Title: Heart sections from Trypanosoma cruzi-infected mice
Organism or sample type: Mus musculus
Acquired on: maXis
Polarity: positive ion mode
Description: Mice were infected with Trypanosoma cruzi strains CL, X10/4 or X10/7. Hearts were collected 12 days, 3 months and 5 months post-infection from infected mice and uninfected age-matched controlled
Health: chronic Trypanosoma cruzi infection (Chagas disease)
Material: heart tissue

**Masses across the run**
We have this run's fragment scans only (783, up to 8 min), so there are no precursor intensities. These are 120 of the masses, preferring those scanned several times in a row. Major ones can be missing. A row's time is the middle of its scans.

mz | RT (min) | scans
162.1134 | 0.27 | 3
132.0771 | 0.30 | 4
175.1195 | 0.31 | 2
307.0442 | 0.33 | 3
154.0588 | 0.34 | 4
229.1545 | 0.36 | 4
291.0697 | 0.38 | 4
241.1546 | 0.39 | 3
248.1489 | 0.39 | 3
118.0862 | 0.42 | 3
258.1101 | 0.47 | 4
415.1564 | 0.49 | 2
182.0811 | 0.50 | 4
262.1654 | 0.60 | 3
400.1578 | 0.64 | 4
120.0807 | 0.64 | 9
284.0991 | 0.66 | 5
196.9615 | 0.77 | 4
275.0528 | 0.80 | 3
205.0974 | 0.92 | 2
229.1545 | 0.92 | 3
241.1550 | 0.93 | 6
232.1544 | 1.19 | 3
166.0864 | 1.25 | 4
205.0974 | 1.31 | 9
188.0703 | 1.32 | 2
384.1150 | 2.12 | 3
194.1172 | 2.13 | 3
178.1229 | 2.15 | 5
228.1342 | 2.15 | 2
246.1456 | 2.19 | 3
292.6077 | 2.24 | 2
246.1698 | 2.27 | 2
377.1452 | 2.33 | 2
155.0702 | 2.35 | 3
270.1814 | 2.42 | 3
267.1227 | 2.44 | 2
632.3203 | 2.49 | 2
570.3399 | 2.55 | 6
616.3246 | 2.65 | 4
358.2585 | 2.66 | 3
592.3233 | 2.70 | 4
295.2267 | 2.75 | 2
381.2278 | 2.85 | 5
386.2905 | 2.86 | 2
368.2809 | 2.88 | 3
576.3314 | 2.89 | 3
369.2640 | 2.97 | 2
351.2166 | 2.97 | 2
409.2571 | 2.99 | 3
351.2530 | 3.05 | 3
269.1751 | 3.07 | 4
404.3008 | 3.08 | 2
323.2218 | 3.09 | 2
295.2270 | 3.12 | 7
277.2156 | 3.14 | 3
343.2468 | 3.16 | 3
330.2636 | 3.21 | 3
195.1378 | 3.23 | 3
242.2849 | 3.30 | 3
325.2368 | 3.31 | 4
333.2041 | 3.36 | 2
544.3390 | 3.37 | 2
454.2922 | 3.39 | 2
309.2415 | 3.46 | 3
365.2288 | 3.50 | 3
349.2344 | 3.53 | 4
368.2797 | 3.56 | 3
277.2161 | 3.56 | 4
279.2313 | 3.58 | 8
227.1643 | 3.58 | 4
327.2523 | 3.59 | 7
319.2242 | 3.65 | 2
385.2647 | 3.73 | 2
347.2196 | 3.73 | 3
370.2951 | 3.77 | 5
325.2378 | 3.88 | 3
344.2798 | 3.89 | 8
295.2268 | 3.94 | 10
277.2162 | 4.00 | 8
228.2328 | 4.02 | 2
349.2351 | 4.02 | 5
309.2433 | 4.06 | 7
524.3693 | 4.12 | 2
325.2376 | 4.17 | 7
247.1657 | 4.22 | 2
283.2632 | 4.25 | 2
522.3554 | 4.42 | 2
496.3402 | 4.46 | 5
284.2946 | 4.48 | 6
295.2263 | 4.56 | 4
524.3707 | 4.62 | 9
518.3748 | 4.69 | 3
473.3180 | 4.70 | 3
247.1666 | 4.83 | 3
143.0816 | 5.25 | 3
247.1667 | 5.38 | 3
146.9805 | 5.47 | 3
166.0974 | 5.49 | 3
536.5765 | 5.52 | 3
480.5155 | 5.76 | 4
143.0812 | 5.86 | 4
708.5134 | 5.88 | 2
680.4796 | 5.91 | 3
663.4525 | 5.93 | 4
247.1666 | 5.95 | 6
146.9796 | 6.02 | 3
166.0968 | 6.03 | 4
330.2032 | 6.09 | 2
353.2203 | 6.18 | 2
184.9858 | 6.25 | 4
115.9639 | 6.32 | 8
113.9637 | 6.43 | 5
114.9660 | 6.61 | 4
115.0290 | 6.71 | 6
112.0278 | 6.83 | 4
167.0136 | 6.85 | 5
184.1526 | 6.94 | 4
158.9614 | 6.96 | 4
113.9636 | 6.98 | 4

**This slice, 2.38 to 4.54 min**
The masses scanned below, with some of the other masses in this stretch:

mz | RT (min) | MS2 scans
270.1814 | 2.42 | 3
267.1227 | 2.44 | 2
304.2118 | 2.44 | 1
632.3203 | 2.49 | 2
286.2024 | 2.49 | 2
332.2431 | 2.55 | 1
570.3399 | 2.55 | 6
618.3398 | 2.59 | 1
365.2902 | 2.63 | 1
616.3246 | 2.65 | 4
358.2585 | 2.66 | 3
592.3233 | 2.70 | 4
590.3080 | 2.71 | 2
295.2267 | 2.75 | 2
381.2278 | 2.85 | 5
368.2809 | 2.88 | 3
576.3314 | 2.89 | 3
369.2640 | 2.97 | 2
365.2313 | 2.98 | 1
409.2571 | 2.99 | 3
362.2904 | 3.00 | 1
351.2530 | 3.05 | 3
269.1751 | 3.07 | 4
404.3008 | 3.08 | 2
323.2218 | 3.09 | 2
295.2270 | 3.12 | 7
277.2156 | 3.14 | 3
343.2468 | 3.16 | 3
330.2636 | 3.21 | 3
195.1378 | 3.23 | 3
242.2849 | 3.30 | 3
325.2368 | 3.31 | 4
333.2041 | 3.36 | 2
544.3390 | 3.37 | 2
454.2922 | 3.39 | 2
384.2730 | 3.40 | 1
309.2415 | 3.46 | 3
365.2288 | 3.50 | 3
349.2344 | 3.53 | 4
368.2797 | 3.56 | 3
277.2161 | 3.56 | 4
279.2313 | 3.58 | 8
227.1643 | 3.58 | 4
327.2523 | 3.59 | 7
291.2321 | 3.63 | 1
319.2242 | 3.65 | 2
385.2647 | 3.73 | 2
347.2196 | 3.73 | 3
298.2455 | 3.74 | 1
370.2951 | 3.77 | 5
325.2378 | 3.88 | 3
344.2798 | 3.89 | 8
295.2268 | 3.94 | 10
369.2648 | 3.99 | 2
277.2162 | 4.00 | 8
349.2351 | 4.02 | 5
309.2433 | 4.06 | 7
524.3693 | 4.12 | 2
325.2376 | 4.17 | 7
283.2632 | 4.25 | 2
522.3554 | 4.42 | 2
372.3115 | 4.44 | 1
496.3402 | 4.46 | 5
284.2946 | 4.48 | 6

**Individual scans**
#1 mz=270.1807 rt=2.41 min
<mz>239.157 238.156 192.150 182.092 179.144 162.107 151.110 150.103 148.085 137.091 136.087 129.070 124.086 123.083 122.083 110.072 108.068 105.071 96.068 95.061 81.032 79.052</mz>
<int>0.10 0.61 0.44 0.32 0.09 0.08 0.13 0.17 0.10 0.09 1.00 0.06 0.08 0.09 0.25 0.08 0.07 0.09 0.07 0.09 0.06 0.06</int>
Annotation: Likely formula C13H23N3O3 ([M+H]+, ion C13H24N3O3+). (p = 0.82).
Peak formulas, by exact mass: 238.156 C12H20N3O2+ (CH4O lost); 192.150 C11H18N3+ (C2H6O3 lost); 182.092 C8H12N3O2+ (C5H12O lost); 179.144 C12H19O+ (CH5N3O2 lost); 150.103 C8H12N3+ (C5H12O3 lost); 136.087 C7H10N3+ (C6H14O3 lost); 129.070 C10H9+; 110.072 C5H8N3+ (C8H16O3 lost); 105.071 C8H9+ (C5H15N3O3 lost); 95.061 C5H7N2+ (C8H17NO3 lost)

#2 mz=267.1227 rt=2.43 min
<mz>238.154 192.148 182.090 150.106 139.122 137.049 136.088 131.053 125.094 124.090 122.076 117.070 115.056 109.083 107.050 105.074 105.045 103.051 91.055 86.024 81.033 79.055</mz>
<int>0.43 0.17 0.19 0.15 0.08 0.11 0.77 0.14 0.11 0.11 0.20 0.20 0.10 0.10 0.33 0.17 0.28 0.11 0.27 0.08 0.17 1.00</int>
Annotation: Ion formula probably C14H19O5+. (p = 0.55).
Peak formulas, by exact mass: 117.070 C9H9+ (C5H10O5 lost); 107.050 C7H7O+ (C7H12O4 lost); 91.055 C7H7+ (C7H12O5 lost); 81.033 C5H5O+ (C9H14O4 lost); 79.055 C6H7+ (C8H12O5 lost)

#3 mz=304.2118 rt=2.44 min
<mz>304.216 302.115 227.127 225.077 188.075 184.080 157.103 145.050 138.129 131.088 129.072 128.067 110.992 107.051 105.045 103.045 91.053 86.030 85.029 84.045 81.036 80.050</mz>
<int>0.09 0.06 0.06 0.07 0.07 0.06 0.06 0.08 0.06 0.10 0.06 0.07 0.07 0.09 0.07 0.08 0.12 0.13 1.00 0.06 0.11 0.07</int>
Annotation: Ion formula probably C15H30NO5+. (p = 0.83).
Peak formulas, by exact mass: 227.127 C12H19O4+; 145.050 C6H9O4+ (C9H21NO lost); 91.053 C7H7+; 85.029 C4H5O2+; 84.045 C4H6NO+; 80.050 C5H6N+

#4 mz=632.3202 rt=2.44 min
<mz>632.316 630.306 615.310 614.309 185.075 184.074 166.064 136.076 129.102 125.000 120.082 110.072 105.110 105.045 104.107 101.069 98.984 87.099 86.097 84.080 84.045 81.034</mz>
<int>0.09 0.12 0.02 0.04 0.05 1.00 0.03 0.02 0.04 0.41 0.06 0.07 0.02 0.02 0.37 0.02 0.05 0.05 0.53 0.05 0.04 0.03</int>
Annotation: Small ions: 104.107 C5H14NO+, 86.097 C5H12N+.

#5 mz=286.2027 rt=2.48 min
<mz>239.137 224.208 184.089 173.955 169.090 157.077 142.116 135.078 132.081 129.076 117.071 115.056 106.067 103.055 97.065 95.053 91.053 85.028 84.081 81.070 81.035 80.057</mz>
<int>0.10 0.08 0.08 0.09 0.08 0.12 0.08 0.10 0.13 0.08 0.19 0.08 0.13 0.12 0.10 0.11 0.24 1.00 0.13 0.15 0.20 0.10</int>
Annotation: Ion formula probably C15H28NO4+. (p = 0.55).
Peak formulas, by exact mass: 132.081 C9H10N+; 117.071 C9H9+; 103.055 C8H7+; 97.065 C6H9O+ (C9H19NO3 lost); 91.053 C7H7+; 85.028 C4H5O2+; 84.081 C5H10N+; 81.070 C6H9+

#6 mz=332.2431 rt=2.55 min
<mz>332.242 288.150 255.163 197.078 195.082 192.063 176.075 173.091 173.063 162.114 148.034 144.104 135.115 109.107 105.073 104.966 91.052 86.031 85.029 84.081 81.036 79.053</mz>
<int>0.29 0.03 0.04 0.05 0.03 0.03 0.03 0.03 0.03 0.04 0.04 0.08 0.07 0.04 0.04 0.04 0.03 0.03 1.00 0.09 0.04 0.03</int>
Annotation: Ion formula probably C17H34NO5+. A better scan would help confirm this. (p = 0.77).
Peak formulas, by exact mass: 332.242 C17H34NO5+ (precursor); 85.029 C4H5O2+; 84.081 C5H10N+

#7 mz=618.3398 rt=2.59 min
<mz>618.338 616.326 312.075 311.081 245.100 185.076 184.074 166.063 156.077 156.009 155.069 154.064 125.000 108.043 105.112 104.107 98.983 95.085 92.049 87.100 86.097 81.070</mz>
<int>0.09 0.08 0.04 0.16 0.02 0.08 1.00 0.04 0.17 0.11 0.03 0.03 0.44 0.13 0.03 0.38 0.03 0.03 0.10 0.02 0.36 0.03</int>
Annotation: Tentatively the lipid PC 22:4;O2 (C30H52NO10P, [M+H]+). (p = 0.63).
Peak formulas, by exact mass: 618.338 C30H53NO10P+ (precursor); 311.081 C18H16O3P+; 166.063 C5H13NO3P+; 156.077 C4H15NO3P+; 125.000 C2H6O4P+; 108.043 C6H6NO+; 104.107 C5H14NO+; 92.049 C6H6N+; 86.097 C5H12N+

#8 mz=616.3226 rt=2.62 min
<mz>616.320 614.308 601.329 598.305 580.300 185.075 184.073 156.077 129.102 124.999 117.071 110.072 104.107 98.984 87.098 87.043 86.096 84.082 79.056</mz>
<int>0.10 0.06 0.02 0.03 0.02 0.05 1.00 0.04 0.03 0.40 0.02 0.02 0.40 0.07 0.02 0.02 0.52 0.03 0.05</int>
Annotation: Tentatively the lipid LPC 22:6;O3 (C30H50NO10P, [M+H]+). (p = 0.65).
Peak formulas, by exact mass: 616.320 C30H51NO10P+ (precursor); 184.073 C5H15NO4P+; 124.999 C2H6O4P+; 104.107 C5H14NO+; 98.984 H4O4P+; 86.096 C5H12N+

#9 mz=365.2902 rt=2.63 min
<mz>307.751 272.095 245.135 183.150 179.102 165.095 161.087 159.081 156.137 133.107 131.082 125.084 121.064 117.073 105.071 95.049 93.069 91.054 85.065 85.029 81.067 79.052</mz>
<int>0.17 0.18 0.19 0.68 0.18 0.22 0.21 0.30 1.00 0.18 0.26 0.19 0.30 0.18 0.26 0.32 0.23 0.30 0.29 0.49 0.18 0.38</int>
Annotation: Ion formula probably C20H37N4O2+. A better scan would help confirm this. (p = 0.89).
Peak formulas, by exact mass: 183.150 C10H19N2O+ (C10H18N2O lost); 159.081 C11H11O+; 156.137 C9H18NO+; 133.107 C4H13N4O+; 131.082 C5H11N2O2+; 121.064 C8H9O+; 105.071 C8H9+; 95.049 C6H7O+; 93.069 C7H9+; 91.054 C7H7+; 85.065 C5H9O+; 85.029 C4H5O2+

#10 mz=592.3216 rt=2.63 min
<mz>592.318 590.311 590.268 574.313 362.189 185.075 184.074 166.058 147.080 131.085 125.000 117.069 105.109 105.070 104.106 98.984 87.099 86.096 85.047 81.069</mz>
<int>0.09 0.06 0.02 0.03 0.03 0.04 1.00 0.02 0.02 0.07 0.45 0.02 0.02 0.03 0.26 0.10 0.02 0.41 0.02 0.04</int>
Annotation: Tentatively 2-(prostaglandin H2)-glycero-3-phosphocholine, CCCCCC(O)C=CC1C2CC(OO2)C1CC=CCCCC(=O)OC(CO)COP(=O)([O-])OCC[N+](C)(C)C or a related isomer (C28H50NO10P, [M+H]+). (p = 0.51). Class: Fatty Acyls.
Peak formulas, by exact mass: 592.318 C28H51NO10P+ (precursor); 131.085 C10H11+; 125.000 C2H6O4P+; 104.106 C5H14NO+; 98.984 H4O4P+; 86.096 C5H12N+; 81.069 C6H9+
Possible structures for C28H50NO10P [M+H]+ (probability): 2-(prostaglandin H2)-glycero-3-phosphocholine, CCCCCC(O)C=CC1C2CC(OO2)C1CC=CCCCC(=O)OC(CO)COP(=O)([O-])OCC[N+](C)(C)C: 0.16; 2-(prostaglandin E2)-glycero-3-phosphocholine, CCCCCC(O)C=CC1C(O)CC(=O)C1CC=CCCCC(=O)OC(CO)COP(=O)([O-])OCC[N+](C)(C)C: 0.12; other: 0.72

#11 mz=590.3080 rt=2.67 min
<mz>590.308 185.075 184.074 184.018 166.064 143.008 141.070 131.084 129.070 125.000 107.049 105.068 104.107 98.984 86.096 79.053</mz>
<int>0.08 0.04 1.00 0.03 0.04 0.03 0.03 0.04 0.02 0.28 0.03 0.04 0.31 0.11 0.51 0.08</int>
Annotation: Ion formula probably C28H49NO10P+. (p = 0.75).
Peak formulas, by exact mass: 590.308 C28H49NO10P+ (precursor); 131.084 C10H11+; 125.000 C2H6O4P+; 104.107 C5H14NO+; 98.984 H4O4P+; 86.096 C5H12N+; 79.053 C6H7+

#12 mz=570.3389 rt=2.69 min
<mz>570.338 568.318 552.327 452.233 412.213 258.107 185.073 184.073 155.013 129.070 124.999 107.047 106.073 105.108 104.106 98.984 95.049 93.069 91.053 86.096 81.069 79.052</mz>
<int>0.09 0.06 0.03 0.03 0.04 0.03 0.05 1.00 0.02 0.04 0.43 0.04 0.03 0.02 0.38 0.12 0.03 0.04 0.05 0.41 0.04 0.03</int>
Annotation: Small ions: 104.106 C5H14NO+, 86.096 C5H12N+.

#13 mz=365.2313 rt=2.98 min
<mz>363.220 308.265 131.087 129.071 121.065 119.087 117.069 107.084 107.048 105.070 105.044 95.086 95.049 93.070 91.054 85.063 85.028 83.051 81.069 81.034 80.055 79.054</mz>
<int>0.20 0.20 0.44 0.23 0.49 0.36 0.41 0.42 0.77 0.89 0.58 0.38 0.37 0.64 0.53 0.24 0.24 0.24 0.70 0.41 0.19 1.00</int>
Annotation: Ion formula probably C21H33O5+. A better scan would help confirm this. (p = 0.87).
Peak formulas, by exact mass: 131.087 C10H11+; 129.071 C10H9+; 121.065 C8H9O+; 119.087 C9H11+; 117.069 C9H9+; 107.084 C8H11+; 107.048 C7H7O+; 105.070 C8H9+; 95.086 C7H11+; 95.049 C6H7O+; 93.070 C7H9+; 91.054 C7H7+; 85.028 C4H5O2+; 81.069 C6H9+; 81.034 C5H5O+; 79.054 C6H7+

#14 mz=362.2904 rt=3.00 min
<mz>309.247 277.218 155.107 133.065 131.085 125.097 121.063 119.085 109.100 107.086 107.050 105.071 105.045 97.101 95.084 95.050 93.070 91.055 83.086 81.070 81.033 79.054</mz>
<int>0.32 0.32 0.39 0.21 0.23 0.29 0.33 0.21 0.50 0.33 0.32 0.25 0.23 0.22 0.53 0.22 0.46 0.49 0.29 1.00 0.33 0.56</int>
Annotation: Probably FA 18:1;O3 methyl ester, C19H36O5, as [M+NH4]+. (p = 0.77).
Peak formulas, by exact mass: 155.107 C9H15O2+; 133.065 C9H9O+; 131.085 C10H11+; 125.097 C8H13O+; 121.063 C8H9O+; 119.085 C9H11+; 109.100 C8H13+; 107.086 C8H11+; 107.050 C7H7O+; 105.071 C8H9+; 97.101 C7H13+; 95.084 C7H11+; 95.050 C6H7O+; 93.070 C7H9+; 91.055 C7H7+; 83.086 C6H11+; 81.070 C6H9+; 81.033 C5H5O+; 79.054 C6H7+

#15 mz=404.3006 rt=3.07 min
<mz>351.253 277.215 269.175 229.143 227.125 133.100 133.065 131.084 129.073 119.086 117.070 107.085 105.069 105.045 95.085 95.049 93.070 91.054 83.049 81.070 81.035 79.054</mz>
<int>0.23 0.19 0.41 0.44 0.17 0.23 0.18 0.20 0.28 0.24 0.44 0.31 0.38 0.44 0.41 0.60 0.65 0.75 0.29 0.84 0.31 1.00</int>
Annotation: Small ions: 119.086 C9H11+, 107.085 C8H11+, 95.085 C7H11+, 91.054 C7H7+, 81.070 C6H9+, 81.035 C5H5O+. Formula candidates: C21H42NO6+, score 0.41. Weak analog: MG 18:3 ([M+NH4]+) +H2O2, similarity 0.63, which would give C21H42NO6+.

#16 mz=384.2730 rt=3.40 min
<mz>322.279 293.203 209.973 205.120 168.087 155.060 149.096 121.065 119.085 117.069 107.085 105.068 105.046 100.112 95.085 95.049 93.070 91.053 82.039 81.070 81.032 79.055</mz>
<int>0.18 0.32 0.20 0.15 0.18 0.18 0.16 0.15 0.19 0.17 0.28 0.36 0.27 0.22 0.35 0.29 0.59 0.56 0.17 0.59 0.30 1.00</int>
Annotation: Ion formula probably C21H38NO5+. (p = 0.50).
Peak formulas, by exact mass: 205.120 C13H17O2+; 168.087 C5H14NO5+; 149.096 C10H13O+; 121.065 C8H9O+; 119.085 C9H11+; 117.069 C9H9+; 107.085 C8H11+; 105.068 C8H9+; 95.085 C7H11+; 95.049 C6H7O+; 93.070 C7H9+; 91.053 C7H7+; 81.070 C6H9+; 81.032 C5H5O+; 79.055 C6H7+

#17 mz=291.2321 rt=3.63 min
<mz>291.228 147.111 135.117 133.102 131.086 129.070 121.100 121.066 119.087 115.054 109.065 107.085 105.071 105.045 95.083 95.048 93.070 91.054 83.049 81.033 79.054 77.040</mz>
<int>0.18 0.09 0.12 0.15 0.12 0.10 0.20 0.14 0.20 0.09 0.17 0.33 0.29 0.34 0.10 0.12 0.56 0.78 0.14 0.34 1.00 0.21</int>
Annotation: Ion formula probably C19H31O2+. (p = 0.79).
Peak formulas, by exact mass: 291.228 C19H31O2+ (precursor); 135.117 C10H15+ (C9H16O2 lost); 133.102 C10H13+ (C9H18O2 lost); 131.086 C10H11+ (C9H20O2 lost); 129.070 C10H9+; 121.100 C9H13+ (C10H18O2 lost); 115.054 C9H7+; 109.065 C7H9O+ (C12H22O lost); 107.085 C8H11+ (C11H20O2 lost); 105.071 C8H9+ (C11H22O2 lost); 95.048 C6H7O+ (C13H24O lost); 93.070 C7H9+ (C12H22O2 lost); 91.054 C7H7+; 83.049 C5H7O+; 81.033 C5H5O+; 79.054 C6H7+

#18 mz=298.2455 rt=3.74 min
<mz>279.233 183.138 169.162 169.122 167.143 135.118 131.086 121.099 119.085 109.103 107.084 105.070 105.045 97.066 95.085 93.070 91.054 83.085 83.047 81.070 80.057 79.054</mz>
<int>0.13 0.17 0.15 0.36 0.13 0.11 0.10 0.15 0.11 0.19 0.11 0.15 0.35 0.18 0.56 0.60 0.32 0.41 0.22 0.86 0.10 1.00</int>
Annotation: Composition C18H33O3+; not identified further. The selected precursor is its M+1 isotope peak. (p = 0.92)

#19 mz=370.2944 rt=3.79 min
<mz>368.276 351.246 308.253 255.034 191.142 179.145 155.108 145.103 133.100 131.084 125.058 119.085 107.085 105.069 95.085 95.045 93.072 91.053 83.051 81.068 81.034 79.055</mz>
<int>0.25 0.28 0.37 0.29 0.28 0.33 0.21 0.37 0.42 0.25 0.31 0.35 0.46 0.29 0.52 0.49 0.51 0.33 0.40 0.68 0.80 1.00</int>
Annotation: Ion formula probably C21H40NO4+. A better scan would help confirm this. (p = 0.72).
Peak formulas, by exact mass: 191.142 C13H19O+; 133.100 C10H13+; 131.084 C10H11+; 125.058 C7H9O2+; 119.085 C9H11+; 107.085 C8H11+; 105.069 C8H9+; 95.085 C7H11+; 91.053 C7H7+; 83.051 C5H7O+; 81.068 C6H9+; 81.034 C5H5O+; 79.055 C6H7+

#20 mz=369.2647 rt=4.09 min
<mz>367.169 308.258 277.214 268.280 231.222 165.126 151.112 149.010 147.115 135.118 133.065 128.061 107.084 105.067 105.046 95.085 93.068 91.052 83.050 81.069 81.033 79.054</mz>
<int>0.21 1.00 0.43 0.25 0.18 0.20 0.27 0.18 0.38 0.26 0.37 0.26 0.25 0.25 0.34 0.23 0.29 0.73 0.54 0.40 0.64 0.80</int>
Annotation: Small ions: 135.118 C10H15+, 79.054 C6H7+.

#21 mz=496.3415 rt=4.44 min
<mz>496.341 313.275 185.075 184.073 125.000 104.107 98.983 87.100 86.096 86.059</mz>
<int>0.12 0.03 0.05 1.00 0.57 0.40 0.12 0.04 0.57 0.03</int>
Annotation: lysophosphatidylcholine; LPC 16:0; C24H50NO7P; [M+H]+.
Peak formulas, by exact mass: 496.341 C24H51NO7P+ (precursor); 184.073 C5H15NO4P+; 125.000 C2H6O4P+; 104.107 C5H14NO+; 98.983 H4O4P+; 86.096 C5H12N+

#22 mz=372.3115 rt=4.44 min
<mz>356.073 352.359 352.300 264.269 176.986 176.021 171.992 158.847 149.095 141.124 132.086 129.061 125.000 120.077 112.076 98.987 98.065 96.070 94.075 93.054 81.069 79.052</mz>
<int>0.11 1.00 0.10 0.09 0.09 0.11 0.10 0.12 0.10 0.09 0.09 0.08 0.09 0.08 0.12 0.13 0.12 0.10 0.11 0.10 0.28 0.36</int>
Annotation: Ion formula probably C21H42NO4+. Much of the strong signal is not assigned to this ion.

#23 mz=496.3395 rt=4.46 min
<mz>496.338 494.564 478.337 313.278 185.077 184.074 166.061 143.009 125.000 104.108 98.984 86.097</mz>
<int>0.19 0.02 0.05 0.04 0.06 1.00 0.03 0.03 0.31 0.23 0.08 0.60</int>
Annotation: Lipid: LPC 16:0 (C24H50NO7P, [M+H]+).
Peak formulas, by exact mass: 496.338 C24H51NO7P+ (precursor); 125.000 C2H6O4P+; 104.108 C5H14NO+; 98.984 H4O4P+; 86.097 C5H12N+

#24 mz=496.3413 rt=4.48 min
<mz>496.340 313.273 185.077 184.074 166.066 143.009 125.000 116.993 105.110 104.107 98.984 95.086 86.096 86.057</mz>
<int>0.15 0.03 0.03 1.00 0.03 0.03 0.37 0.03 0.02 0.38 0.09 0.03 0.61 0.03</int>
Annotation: Lipid: LPC 16:0 (C24H50NO7P, [M+H]+).
Peak formulas, by exact mass: 496.340 C24H51NO7P+ (precursor); 125.000 C2H6O4P+; 104.107 C5H14NO+; 98.984 H4O4P+; 86.096 C5H12N+

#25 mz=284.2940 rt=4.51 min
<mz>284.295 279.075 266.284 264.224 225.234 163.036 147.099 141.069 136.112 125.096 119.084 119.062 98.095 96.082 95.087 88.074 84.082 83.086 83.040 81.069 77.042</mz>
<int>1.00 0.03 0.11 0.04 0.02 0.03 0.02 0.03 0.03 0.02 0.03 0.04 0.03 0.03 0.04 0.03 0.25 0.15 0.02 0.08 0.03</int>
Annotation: Likely formula C18H37NO ([M+H]+, ion C18H38NO+). (p = 0.82).
Peak formulas, by exact mass: 284.295 C18H38NO+ (precursor); 266.284 C18H36N+ (H2O lost); 125.096 C8H13O+; 98.095 C6H12N+ (C12H26O lost); 96.082 C6H10N+; 95.087 C7H11+; 88.074 C4H10NO+ (C14H28 lost); 84.082 C5H10N+; 83.086 C6H11+; 81.069 C6H9+

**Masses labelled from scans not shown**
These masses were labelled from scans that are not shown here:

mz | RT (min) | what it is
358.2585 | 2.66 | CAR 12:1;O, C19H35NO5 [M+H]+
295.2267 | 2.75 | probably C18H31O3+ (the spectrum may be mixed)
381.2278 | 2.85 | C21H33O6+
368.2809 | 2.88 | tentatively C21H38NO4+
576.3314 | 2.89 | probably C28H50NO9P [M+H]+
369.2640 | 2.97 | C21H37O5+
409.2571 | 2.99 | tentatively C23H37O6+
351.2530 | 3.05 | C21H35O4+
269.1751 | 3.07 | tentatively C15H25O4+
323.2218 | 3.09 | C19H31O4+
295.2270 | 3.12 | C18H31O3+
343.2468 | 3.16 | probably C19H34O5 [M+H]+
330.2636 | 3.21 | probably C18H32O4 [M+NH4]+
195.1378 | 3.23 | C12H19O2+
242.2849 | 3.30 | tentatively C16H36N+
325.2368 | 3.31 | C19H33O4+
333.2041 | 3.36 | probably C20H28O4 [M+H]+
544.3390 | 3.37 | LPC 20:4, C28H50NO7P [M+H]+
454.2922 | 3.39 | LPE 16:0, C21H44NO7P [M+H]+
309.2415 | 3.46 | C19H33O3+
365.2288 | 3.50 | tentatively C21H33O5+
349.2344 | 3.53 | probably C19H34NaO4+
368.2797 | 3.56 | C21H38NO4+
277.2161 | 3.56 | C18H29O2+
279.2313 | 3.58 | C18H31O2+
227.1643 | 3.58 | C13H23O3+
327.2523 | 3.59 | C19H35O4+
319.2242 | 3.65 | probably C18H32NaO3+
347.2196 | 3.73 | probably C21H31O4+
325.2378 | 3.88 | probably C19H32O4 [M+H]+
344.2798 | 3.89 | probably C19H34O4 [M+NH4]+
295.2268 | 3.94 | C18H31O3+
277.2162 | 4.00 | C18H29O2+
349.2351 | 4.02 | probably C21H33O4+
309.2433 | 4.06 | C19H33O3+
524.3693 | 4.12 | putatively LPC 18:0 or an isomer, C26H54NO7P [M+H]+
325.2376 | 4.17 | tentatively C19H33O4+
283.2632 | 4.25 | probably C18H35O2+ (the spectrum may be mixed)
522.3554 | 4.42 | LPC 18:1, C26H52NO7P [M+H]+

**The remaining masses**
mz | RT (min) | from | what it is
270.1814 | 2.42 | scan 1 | probably C13H23N3O3 [M+H]+
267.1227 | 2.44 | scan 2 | tentatively C14H19O5+
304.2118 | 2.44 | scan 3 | tentatively C15H30NO5+
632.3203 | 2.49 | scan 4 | unlabelled
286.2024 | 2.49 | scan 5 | tentatively C15H28NO4+
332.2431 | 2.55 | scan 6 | tentatively C17H34NO5+
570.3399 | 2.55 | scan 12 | unlabelled
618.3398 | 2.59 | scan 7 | tentatively PC 22:4;O2, C30H52NO10P [M+H]+
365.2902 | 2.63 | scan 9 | tentatively C20H37N4O2+
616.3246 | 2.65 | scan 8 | tentatively LPC 22:6;O3, C30H50NO10P [M+H]+
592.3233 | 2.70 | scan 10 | tentatively 2-(prostaglandin H2)-glycero-3-phosphocholine or an isomer, C28H50NO10P [M+H]+
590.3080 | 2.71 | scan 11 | tentatively C28H49NO10P+
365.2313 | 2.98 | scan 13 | tentatively C21H33O5+
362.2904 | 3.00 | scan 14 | likely FA 18:1;O3 methyl ester, C19H36O5 [M+NH4]+
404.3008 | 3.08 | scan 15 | unlabelled
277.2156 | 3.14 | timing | probably [M+H-2H2O]+ of the molecule that gives 330.2636 (C18H32O4)
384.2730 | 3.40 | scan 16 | tentatively C21H38NO5+
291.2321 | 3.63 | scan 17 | tentatively C19H31O2+
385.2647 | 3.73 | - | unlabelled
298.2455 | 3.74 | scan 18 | perhaps an isotope peak of C18H33O3+
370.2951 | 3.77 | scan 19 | tentatively C21H40NO4+
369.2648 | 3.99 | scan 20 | unlabelled
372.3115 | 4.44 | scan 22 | tentatively C21H42NO4+ (the spectrum may be mixed)
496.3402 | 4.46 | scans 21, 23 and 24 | LPC 16:0, C24H50NO7P [M+H]+
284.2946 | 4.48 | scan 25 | probably C18H37NO [M+H]+

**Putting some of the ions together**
- At 3.21 min, 2 masses probably come from one molecule, C18H32O4: 330.2636 [M+NH4]+ and 277.2156 [M+H-2H2O]+.